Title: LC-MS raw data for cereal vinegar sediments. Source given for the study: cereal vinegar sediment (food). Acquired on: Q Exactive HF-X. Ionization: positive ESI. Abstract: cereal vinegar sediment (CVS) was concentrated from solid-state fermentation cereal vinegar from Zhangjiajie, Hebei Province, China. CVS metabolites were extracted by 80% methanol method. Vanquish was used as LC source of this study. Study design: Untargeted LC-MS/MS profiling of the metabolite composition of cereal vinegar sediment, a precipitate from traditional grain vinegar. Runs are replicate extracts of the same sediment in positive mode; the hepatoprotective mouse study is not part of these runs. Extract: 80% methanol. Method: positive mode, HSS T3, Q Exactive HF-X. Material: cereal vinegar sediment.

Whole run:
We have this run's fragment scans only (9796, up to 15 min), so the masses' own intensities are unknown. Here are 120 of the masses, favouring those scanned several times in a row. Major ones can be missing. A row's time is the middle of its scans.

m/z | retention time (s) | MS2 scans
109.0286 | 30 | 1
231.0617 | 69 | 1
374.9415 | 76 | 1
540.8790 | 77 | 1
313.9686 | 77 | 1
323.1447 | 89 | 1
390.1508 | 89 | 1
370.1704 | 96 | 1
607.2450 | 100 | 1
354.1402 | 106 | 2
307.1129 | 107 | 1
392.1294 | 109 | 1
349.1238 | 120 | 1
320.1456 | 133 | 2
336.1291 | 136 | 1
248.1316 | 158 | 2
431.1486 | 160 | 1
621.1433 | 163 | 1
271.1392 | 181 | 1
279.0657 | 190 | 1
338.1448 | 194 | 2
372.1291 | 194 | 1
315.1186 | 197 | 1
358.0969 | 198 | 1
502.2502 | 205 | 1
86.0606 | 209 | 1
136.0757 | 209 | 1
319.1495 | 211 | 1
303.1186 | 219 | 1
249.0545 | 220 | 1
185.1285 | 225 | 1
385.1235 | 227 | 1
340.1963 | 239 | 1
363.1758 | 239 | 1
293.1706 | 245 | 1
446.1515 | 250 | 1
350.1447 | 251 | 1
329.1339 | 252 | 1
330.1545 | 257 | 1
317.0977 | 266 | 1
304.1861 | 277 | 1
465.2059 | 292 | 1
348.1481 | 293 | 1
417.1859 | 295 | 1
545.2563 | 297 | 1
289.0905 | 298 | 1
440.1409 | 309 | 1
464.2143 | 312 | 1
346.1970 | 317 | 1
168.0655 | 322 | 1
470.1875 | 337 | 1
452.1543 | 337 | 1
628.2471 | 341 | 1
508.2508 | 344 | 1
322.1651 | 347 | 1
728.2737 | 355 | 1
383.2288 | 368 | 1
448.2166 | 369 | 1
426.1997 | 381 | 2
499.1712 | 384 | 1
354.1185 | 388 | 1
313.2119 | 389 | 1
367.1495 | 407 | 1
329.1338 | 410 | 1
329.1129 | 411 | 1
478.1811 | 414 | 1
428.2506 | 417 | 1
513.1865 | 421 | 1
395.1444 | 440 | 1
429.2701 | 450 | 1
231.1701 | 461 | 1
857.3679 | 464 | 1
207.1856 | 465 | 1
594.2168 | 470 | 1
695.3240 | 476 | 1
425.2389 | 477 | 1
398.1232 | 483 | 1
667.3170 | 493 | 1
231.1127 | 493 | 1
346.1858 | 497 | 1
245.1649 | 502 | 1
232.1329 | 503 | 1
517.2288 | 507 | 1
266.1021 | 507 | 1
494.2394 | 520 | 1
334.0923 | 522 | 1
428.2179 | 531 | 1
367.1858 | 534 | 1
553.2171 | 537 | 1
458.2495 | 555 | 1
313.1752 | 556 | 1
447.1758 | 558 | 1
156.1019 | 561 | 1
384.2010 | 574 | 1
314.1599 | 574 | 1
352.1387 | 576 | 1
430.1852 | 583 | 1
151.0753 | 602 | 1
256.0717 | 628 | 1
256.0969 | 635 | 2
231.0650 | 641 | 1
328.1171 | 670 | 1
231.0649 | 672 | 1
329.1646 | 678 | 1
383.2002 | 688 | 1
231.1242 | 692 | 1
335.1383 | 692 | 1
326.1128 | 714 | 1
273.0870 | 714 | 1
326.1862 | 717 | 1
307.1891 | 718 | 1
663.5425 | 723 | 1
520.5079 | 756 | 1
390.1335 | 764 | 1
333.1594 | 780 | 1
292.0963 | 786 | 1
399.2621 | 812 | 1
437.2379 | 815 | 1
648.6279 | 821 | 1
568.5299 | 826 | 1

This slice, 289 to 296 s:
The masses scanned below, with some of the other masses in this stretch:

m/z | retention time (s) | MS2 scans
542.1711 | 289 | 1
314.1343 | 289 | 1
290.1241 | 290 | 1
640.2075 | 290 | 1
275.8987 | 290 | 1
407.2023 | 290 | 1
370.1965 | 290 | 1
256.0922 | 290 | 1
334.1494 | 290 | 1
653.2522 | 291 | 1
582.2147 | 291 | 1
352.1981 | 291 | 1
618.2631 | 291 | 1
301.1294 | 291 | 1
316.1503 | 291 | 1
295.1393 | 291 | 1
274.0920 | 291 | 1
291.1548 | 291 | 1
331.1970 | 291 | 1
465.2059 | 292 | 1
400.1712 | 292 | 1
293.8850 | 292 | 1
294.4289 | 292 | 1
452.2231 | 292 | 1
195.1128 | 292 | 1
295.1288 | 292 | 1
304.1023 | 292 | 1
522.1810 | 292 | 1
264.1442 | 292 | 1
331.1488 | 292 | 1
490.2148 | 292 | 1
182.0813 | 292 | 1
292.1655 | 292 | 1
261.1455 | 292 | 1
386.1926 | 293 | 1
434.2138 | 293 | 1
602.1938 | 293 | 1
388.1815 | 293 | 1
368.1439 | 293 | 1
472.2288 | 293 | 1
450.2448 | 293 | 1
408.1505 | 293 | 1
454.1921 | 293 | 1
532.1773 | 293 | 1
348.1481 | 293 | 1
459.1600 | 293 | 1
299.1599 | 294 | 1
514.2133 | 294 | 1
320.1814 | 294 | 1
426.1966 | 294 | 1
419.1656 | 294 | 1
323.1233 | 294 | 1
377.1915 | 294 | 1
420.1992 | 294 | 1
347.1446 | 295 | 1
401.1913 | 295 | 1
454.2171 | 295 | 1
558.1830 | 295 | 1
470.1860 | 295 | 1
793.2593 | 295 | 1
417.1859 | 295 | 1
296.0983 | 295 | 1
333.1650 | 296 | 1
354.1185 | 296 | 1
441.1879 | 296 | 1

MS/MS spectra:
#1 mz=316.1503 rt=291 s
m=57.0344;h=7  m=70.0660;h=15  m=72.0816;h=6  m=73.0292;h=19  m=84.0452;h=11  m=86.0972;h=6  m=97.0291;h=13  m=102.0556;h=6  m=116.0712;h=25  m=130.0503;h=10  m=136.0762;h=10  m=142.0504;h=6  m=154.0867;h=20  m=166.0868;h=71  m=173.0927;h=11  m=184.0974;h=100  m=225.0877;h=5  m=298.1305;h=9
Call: Ion C13H22N3O6+, likely [M+H]+ of C13H21N3O6; structure open. Confidence 0.96.
Assigned peaks: 57.0344 C3H5O+; 70.0660 C4H8N+; 72.0816 C4H10N+; 73.0292 C3H5O2+; 84.0452 C4H6NO+; 86.0972 C5H12N+; 97.0291 C5H5O2+; 102.0556 C4H8NO2+; 116.0712 C5H10NO2+; 130.0503 C5H8NO3+; 136.0762 C8H10NO+; 142.0504 C6H8NO3+; 154.0867 C8H12NO2+; 166.0868 C9H12NO2+; 173.0927 C7H13N2O3+; 184.0974 C9H14NO3+; 225.0877 C10H13N2O4+ loss of C3H9NO2

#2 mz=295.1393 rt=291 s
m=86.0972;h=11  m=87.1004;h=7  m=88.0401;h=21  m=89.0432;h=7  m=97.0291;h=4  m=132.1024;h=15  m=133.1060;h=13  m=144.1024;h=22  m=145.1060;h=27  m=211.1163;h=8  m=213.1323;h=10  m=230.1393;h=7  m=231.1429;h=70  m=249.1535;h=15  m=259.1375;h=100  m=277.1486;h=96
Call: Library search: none. No confident formula. Fragments with one fitting formula: 144.1024 C7H14NO2+, 132.1024 C6H14NO2+, 88.0401 C3H6NO2+, 86.0972 C5H12N+.

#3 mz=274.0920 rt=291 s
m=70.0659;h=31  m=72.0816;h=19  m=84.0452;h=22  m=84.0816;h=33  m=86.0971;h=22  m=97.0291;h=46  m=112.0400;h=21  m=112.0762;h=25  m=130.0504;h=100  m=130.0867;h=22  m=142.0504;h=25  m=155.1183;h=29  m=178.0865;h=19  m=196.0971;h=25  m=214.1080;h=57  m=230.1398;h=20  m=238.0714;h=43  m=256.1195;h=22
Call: The ion is C11H16NO7+. Confidence 0.90.
Assigned peaks: 70.0659 C4H8N+; 72.0816 C4H10N+; 84.0452 C4H6NO+; 84.0816 C5H10N+; 86.0971 C5H12N+; 97.0291 C5H5O2+; 112.0400 C5H6NO2+; 112.0762 C6H10NO+; 130.0504 C5H8NO3+; 130.0867 C6H12NO2+; 142.0504 C6H8NO3+; 178.0865 C10H12NO2+ loss of CH4O5; 196.0971 C10H14NO3+ loss of CH2O4; 238.0714 C11H12NO5+ loss of 2 H2O

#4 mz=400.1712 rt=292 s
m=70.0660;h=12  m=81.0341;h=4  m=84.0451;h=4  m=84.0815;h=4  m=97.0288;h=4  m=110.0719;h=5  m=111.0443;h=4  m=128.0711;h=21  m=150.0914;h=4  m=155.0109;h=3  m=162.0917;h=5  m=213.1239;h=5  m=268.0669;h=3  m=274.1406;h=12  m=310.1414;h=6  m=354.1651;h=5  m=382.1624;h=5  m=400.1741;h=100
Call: Tentative composition C17H26N3O8+. Confidence 0.85.
Assigned peaks: 70.0660 C4H8N+; 81.0341 C5H5O+; 84.0451 C4H6NO+; 84.0815 C5H10N+; 97.0288 C5H5O2+; 110.0719 C5H8N3+; 111.0443 C6H7O2+; 128.0711 C6H10NO2+; 150.0914 C9H12NO+; 162.0917 C10H12NO+; 213.1239 C10H17N2O3+; 274.1406 C11H20N3O5+; 310.1414 C14H20N3O5+ loss of C3H6O3; 382.1624 C17H24N3O7+ loss of H2O; 400.1741 C17H26N3O8+ precursor

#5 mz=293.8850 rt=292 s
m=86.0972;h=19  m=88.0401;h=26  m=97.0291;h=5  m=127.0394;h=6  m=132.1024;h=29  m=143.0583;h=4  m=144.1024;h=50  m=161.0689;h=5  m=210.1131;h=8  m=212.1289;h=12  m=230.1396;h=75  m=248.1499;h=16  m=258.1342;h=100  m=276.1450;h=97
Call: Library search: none. No confident formula. Fragments with one fitting formula: 88.0401 C3H6NO2+, 86.0972 C5H12N+. Commonly read as 86.0972 (leucine or isoleucine immonium), though other structures fit.

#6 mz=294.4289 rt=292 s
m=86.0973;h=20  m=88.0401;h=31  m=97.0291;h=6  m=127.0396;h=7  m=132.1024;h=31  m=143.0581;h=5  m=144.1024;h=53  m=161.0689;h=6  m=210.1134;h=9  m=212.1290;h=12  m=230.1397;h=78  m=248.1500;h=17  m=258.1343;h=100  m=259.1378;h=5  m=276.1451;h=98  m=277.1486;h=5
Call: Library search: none. No confident formula. Fragments with one fitting formula: 88.0401 C3H6NO2+, 86.0973 C5H12N+. Commonly read as 86.0973 (leucine or isoleucine immonium), though other structures fit.

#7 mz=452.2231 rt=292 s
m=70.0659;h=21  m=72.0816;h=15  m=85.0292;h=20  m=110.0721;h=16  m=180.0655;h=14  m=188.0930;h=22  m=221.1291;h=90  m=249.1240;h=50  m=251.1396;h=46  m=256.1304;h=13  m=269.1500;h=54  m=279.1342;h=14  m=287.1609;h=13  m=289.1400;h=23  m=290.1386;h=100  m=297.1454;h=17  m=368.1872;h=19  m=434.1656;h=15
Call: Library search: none. No confident formula. Fragments with one fitting formula: 110.0721 C5H8N3+, 85.0292 C4H5O2+, 72.0816 C4H10N+, 70.0659 C4H8N+. Commonly read as 110.0721 (histidine immonium), 70.0659 (proline immonium), though other structures fit.

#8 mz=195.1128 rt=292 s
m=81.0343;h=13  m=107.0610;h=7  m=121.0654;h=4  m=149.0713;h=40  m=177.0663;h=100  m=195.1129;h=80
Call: Ion C10H15N2O2+, likely [M+H]+ of C10H14N2O2; structure open.

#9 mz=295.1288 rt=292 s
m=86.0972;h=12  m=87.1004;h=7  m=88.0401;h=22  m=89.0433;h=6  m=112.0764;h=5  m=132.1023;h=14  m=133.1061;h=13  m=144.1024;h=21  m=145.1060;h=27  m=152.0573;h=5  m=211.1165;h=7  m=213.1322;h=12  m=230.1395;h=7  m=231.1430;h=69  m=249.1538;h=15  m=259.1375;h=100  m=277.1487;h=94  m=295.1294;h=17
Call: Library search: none. No confident formula. Fragments with one fitting formula: 144.1024 C7H14NO2+, 132.1023 C6H14NO2+, 88.0401 C3H6NO2+, 86.0972 C5H12N+.

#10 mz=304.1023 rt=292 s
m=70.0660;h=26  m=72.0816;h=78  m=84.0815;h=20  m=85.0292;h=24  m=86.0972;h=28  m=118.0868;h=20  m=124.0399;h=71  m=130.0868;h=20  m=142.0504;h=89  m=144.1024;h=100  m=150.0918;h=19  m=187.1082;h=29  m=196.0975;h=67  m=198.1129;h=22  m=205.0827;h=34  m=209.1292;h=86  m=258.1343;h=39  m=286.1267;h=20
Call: Ion C12H18NO8+, likely [M+H]+ of C12H17NO8; structure open. Confidence 0.84.
Assigned peaks: 70.0660 C4H8N+; 72.0816 C4H10N+; 84.0815 C5H10N+; 85.0292 C4H5O2+; 86.0972 C5H12N+; 118.0868 C5H12NO2+; 124.0399 C6H6NO2+; 130.0868 C6H12NO2+; 142.0504 C6H8NO3+; 144.1024 C7H14NO2+; 150.0918 C9H12NO+; 196.0975 C10H14NO3+; 198.1129 C10H16NO3+

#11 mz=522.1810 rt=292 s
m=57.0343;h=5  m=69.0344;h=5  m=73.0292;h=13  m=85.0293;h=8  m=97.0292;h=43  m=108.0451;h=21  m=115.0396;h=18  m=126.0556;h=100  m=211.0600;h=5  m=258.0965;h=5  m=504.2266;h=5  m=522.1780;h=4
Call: Tentative composition C21H32NO14+. Confidence 0.64.
Assigned peaks: 57.0343 C3H5O+; 69.0344 C4H5O+; 73.0292 C3H5O2+; 85.0293 C4H5O2+; 97.0292 C5H5O2+; 108.0451 C6H6NO+; 115.0396 C5H7O3+; 126.0556 C6H8NO2+; 522.1780 C21H32NO14+ precursor

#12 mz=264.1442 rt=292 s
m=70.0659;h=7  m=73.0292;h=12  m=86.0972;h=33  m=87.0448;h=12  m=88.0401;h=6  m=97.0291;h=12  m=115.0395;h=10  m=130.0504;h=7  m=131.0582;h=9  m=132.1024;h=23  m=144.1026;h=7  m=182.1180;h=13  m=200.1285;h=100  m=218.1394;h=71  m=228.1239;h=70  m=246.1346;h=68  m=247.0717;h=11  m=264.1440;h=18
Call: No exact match. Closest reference: a known compound, CC(C)CC(NC(C=O)C(O)C(O)C(O)CO)C(=O)O ([M+H]+ 294.1547), shifted by -30.0106 (-CH2O). So [M+H]+ of C11H21NO6. The scaffold is a hypothesis.
Assigned peaks: 86.0972 C5H12N+; 87.0448 C4H7O2+; 88.0401 C3H6NO2+; 97.0291 C5H5O2+; 130.0504 C5H8NO3+; 132.1024 C6H14NO2+; 144.1026 C7H14NO2+; 182.1180 C10H16NO2+; 200.1285 C10H18NO3+ loss of CH2O2 + H2O; 218.1394 C10H20NO4+ loss of CH2O2; 228.1239 C11H18NO4+ loss of 2 H2O; 246.1346 C11H20NO5+ loss of H2O; 264.1440 C11H22NO6+ precursor

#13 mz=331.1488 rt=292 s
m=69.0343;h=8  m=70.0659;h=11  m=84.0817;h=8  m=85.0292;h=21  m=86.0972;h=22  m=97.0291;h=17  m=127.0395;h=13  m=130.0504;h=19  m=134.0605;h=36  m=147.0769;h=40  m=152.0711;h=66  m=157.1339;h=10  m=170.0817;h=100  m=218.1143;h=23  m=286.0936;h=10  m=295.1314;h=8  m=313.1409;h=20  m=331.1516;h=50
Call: Tentative composition C14H23N2O7+. Confidence 0.56.
Assigned peaks: 69.0343 C4H5O+; 70.0659 C4H8N+; 84.0817 C5H10N+; 85.0292 C4H5O2+; 86.0972 C5H12N+; 97.0291 C5H5O2+; 127.0395 C6H7O3+; 130.0504 C5H8NO3+; 134.0605 C8H8NO+; 147.0769 C5H11N2O3+; 152.0711 C8H10NO2+; 157.1339 C8H17N2O+; 170.0817 C8H12NO3+; 286.0936 C12H16NO7+ loss of C2H7N; 313.1409 C14H21N2O6+ loss of H2O; 331.1516 C14H23N2O7+ precursor

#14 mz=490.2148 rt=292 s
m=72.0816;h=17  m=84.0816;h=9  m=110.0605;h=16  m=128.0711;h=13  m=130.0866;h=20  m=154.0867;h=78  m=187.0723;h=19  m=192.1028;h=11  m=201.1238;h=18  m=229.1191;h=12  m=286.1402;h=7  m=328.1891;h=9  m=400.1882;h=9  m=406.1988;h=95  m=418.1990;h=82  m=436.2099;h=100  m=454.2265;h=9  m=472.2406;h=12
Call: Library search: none. No confident formula. Fragments with one fitting formula: 154.0867 C8H12NO2+, 130.0866 C6H12NO2+, 128.0711 C6H10NO2+, 110.0605 C6H8NO+, 84.0816 C5H10N+, 72.0816 C4H10N+.

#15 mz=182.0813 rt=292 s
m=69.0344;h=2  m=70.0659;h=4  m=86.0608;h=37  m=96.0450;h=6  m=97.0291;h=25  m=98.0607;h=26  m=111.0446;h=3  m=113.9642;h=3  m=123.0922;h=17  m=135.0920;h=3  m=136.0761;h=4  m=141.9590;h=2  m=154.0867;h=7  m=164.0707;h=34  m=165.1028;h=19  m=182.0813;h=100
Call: The ion is C9H12NO3+. Confidence 1.00.
Assigned peaks: 69.0344 C4H5O+; 70.0659 C4H8N+; 86.0608 C4H8NO+ loss of C5H4O2; 96.0450 C5H6NO+ loss of C4H6O2; 97.0291 C5H5O2+ loss of C4H7NO; 98.0607 C5H8NO+ loss of C4H4O2; 111.0446 C6H7O2+ loss of C3H5NO; 136.0761 C8H10NO+ loss of CH2O2; 154.0867 C8H12NO2+ loss of CO; 164.0707 C9H10NO2+ loss of H2O; 182.0813 C9H12NO3+ precursor

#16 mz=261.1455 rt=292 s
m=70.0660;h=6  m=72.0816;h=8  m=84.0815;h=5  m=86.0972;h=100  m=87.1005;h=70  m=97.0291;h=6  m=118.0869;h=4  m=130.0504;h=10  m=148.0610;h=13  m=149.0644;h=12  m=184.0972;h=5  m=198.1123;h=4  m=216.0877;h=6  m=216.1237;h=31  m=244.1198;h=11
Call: Tentative composition C11H21N2O5+. This scan alone may not settle the call. Confidence 0.65.
Candidates for C11H20N2O5 [M+H]+, with the chance of each: 9% Isoleucylglutamate, CCC(C)C(N)C(=O)NC(CCC(=O)O)C(=O)O; 4% Leu-Glu, CC(C)CC(N)C(=O)NC(CCC(=O)O)C(=O)O; 87% none of these
Assigned peaks: 70.0660 C4H8N+; 72.0816 C4H10N+; 84.0815 C5H10N+; 86.0972 C5H12N+; 97.0291 C5H5O2+; 118.0869 C5H12NO2+; 130.0504 C5H8NO3+; 148.0610 C5H10NO4+; 184.0972 C9H14NO3+ loss of C2H7NO2; 216.0877 C9H14NO5+ loss of C2H7N; 216.1237 C10H18NO4+ loss of CH3NO; 244.1198 C11H18NO5+ loss of NH3

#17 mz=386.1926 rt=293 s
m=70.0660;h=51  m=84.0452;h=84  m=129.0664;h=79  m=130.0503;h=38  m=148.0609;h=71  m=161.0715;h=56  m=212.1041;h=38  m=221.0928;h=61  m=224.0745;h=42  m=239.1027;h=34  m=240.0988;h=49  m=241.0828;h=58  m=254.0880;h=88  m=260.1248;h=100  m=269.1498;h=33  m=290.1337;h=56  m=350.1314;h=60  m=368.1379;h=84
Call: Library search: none. No confident formula. Fragments with one fitting formula: 130.0503 C5H8NO3+, 129.0664 C5H9N2O2+, 84.0452 C4H6NO+, 70.0660 C4H8N+. Commonly read as 84.0452 (glutamate or glutamine fragment), 70.0660 (proline immonium), though other structures fit.

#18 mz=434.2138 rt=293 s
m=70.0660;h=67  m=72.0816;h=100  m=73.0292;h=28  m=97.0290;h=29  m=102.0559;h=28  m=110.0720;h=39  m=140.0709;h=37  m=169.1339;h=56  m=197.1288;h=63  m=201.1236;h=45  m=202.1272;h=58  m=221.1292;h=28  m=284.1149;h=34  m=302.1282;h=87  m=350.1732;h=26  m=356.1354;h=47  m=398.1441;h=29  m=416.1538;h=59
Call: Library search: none. Tentative formulas, best first: C18H32N3O9+, score 0.09. Fragments with one fitting formula: 140.0709 C7H10NO2+, 110.0720 C5H8N3+, 102.0559 C4H8NO2+, 97.0290 C5H5O2+, 73.0292 C3H5O2+, 72.0816 C4H10N+, 70.0660 C4H8N+. Commonly read as 110.0720 (histidine immonium), 70.0660 (proline immonium), though other structures fit.

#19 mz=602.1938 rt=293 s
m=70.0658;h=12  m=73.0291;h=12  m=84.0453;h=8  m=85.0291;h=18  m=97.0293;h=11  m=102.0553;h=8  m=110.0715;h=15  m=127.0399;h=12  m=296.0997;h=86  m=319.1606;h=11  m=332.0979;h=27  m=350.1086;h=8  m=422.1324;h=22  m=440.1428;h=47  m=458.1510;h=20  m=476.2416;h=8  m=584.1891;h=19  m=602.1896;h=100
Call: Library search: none. No confident formula. Losses from the precursor: C6H10O5 to 440.1428, C6H12O6 to 422.1324. Fragments with one fitting formula: 127.0399 C6H7O3+, 110.0715 C5H8N3+, 102.0553 C4H8NO2+, 97.0293 C5H5O2+, 85.0291 C4H5O2+, 84.0453 C4H6NO+, 73.0291 C3H5O2+, 70.0658 C4H8N+. Commonly read as 110.0715 (histidine immonium), though other structures fit.

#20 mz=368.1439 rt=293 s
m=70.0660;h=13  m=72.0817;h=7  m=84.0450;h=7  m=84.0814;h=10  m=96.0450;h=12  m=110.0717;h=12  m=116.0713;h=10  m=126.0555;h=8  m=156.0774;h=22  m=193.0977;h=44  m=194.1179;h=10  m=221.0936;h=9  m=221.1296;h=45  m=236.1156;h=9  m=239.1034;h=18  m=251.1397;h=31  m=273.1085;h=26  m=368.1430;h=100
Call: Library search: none. No confident formula. Losses from the precursor: C5H7NO3 to 239.1034. Fragments with one fitting formula: 156.0774 C6H10N3O2+, 126.0555 C6H8NO2+, 116.0713 C5H10NO2+, 110.0717 C5H8N3+, 96.0450 C5H6NO+, 84.0814 C5H10N+, 84.0450 C4H6NO+, 72.0817 C4H10N+, 70.0660 C4H8N+. Commonly read as 110.0717 (histidine immonium), 84.0814 (lysine or pipecolate immonium), 84.0450 (glutamate or glutamine fragment), though other structures fit.

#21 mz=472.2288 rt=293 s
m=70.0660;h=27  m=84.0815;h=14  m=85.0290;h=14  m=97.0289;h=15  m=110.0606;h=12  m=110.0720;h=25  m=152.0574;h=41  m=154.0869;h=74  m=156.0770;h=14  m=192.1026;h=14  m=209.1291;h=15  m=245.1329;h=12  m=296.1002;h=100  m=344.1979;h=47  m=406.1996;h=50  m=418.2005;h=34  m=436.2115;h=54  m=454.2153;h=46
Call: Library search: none. No confident formula. Losses from the precursor: 3 H2O to 418.2005. Fragments with one fitting formula: 156.0770 C6H10N3O2+, 154.0869 C8H12NO2+, 110.0720 C5H8N3+, 110.0606 C6H8NO+, 97.0289 C5H5O2+, 85.0290 C4H5O2+, 84.0815 C5H10N+, 70.0660 C4H8N+. Commonly read as 110.0720 (histidine immonium), 70.0660 (proline immonium), though other structures fit.

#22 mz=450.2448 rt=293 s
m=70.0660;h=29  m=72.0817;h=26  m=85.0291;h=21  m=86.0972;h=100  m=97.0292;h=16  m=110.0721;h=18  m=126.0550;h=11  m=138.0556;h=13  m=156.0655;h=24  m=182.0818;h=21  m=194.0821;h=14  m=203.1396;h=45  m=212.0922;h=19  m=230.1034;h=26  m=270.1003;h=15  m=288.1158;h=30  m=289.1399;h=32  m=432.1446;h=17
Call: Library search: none. No confident formula. Fragments with one fitting formula: 138.0556 C7H8NO2+, 110.0721 C5H8N3+, 97.0292 C5H5O2+, 86.0972 C5H12N+, 85.0291 C4H5O2+, 72.0817 C4H10N+, 70.0660 C4H8N+. Commonly read as 110.0721 (histidine immonium), 86.0972 (leucine or isoleucine immonium), 70.0660 (proline immonium), though other structures fit.

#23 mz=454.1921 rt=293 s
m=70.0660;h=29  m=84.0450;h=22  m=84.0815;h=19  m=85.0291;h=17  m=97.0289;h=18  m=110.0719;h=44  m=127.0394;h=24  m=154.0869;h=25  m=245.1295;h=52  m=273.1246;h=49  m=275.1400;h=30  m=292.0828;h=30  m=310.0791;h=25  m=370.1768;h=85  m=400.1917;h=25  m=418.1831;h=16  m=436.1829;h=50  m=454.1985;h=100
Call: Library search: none. No confident formula. Losses from the precursor: H2O to 436.1829. Fragments with one fitting formula: 154.0869 C8H12NO2+, 127.0394 C6H7O3+, 110.0719 C5H8N3+, 97.0289 C5H5O2+, 85.0291 C4H5O2+, 84.0815 C5H10N+, 84.0450 C4H6NO+, 70.0660 C4H8N+. Commonly read as 110.0719 (histidine immonium), 84.0815 (lysine or pipecolate immonium), 84.0450 (glutamate or glutamine fragment), though other structures fit.

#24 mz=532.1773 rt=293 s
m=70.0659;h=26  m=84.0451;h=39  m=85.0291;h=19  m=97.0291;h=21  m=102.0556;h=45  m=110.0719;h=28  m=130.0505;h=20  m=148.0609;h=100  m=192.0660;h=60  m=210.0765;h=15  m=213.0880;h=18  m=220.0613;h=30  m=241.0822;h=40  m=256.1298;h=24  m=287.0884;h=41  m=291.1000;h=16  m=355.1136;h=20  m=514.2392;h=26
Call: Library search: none. Tentative formulas, best first: C21H30N3O13+, score 0.27. Fragments with one fitting formula: 130.0505 C5H8NO3+, 110.0719 C5H8N3+, 102.0556 C4H8NO2+, 97.0291 C5H5O2+, 85.0291 C4H5O2+, 84.0451 C4H6NO+, 70.0659 C4H8N+. Commonly read as 110.0719 (histidine immonium), 84.0451 (glutamate or glutamine fragment), 70.0659 (proline immonium), though other structures fit.

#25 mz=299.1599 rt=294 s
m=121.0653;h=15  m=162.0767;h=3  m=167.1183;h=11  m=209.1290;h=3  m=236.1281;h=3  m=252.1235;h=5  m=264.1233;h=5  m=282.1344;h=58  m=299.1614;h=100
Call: The ion is C14H23N2O5+. Confidence 0.99.
Assigned peaks: 121.0653 C8H9O+; 162.0767 C6H12NO4+; 167.1183 C9H15N2O+; 209.1290 C11H17N2O2+ loss of C3H6O3; 252.1235 C13H18NO4+ loss of CH5NO; 264.1233 C14H18NO4+ loss of H2O + NH3; 282.1344 C14H20NO5+ loss of NH3; 299.1614 C14H23N2O5+ precursor

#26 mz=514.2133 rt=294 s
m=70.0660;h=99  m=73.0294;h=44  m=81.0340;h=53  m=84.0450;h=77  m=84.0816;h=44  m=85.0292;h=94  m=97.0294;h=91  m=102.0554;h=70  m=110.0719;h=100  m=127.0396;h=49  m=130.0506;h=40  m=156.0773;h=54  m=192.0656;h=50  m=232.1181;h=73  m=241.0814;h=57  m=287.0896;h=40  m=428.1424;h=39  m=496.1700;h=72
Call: Tentative composition C20H36NO14+. Confidence 0.78.
Assigned peaks: 70.0660 C4H8N+; 73.0294 C3H5O2+; 81.0340 C5H5O+; 84.0450 C4H6NO+; 84.0816 C5H10N+; 85.0292 C4H5O2+; 97.0294 C5H5O2+; 102.0554 C4H8NO2+; 127.0396 C6H7O3+; 130.0506 C5H8NO3+; 192.0656 C10H10NO3+; 232.1181 C10H18NO5+; 428.1424 C15H26NO13+ loss of C5H10O

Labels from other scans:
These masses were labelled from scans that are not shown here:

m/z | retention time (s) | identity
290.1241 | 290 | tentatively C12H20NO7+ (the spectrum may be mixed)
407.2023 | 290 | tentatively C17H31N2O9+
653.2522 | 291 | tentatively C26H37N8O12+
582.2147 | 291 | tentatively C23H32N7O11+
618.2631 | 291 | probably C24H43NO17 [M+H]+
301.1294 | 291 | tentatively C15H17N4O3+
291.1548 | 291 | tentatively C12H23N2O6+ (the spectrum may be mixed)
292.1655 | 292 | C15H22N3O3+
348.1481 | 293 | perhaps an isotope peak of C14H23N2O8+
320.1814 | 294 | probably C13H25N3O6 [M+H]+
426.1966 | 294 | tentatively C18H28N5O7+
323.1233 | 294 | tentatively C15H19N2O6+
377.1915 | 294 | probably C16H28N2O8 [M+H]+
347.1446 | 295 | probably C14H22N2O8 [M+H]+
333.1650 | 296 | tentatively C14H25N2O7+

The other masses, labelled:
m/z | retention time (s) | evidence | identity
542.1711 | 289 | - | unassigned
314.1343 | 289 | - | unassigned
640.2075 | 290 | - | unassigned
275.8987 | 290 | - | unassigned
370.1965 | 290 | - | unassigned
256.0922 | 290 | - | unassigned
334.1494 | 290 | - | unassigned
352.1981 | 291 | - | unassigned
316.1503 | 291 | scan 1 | probably C13H21N3O6 [M+H]+
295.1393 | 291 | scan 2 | unassigned
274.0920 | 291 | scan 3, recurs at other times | C11H16NO7+ (perhaps background, or a peak's tail)
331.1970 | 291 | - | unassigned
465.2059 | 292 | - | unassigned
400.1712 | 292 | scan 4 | tentatively C17H26N3O8+
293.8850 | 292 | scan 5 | unassigned
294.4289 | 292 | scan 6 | unassigned
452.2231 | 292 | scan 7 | unassigned
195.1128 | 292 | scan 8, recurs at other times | probably C10H14N2O2 [M+H]+ (perhaps background, or a peak's tail)
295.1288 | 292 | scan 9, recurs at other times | unassigned (perhaps background, or a peak's tail)
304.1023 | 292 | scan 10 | probably C12H17NO8 [M+H]+
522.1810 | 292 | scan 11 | tentatively C21H32NO14+
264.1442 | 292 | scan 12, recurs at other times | probably C11H21NO6 [M+H]+ (perhaps background, or a peak's tail)
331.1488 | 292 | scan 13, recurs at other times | tentatively C14H23N2O7+ (perhaps background, or a peak's tail)
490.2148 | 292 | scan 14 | unassigned
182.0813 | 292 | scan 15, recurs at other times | C9H12NO3+ (perhaps background, or a peak's tail)
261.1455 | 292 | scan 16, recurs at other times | tentatively C11H21N2O5+ (perhaps background, or a peak's tail)
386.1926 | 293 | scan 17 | unassigned
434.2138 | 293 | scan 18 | unassigned
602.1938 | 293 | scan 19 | unassigned
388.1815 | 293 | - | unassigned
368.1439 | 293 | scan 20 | unassigned
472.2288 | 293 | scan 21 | unassigned
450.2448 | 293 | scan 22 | unassigned
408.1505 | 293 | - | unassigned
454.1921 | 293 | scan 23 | unassigned
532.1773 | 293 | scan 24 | unassigned
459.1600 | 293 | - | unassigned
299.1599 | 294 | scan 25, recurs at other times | C14H23N2O5+ (perhaps background, or a peak's tail)
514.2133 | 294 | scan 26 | tentatively C20H36NO14+
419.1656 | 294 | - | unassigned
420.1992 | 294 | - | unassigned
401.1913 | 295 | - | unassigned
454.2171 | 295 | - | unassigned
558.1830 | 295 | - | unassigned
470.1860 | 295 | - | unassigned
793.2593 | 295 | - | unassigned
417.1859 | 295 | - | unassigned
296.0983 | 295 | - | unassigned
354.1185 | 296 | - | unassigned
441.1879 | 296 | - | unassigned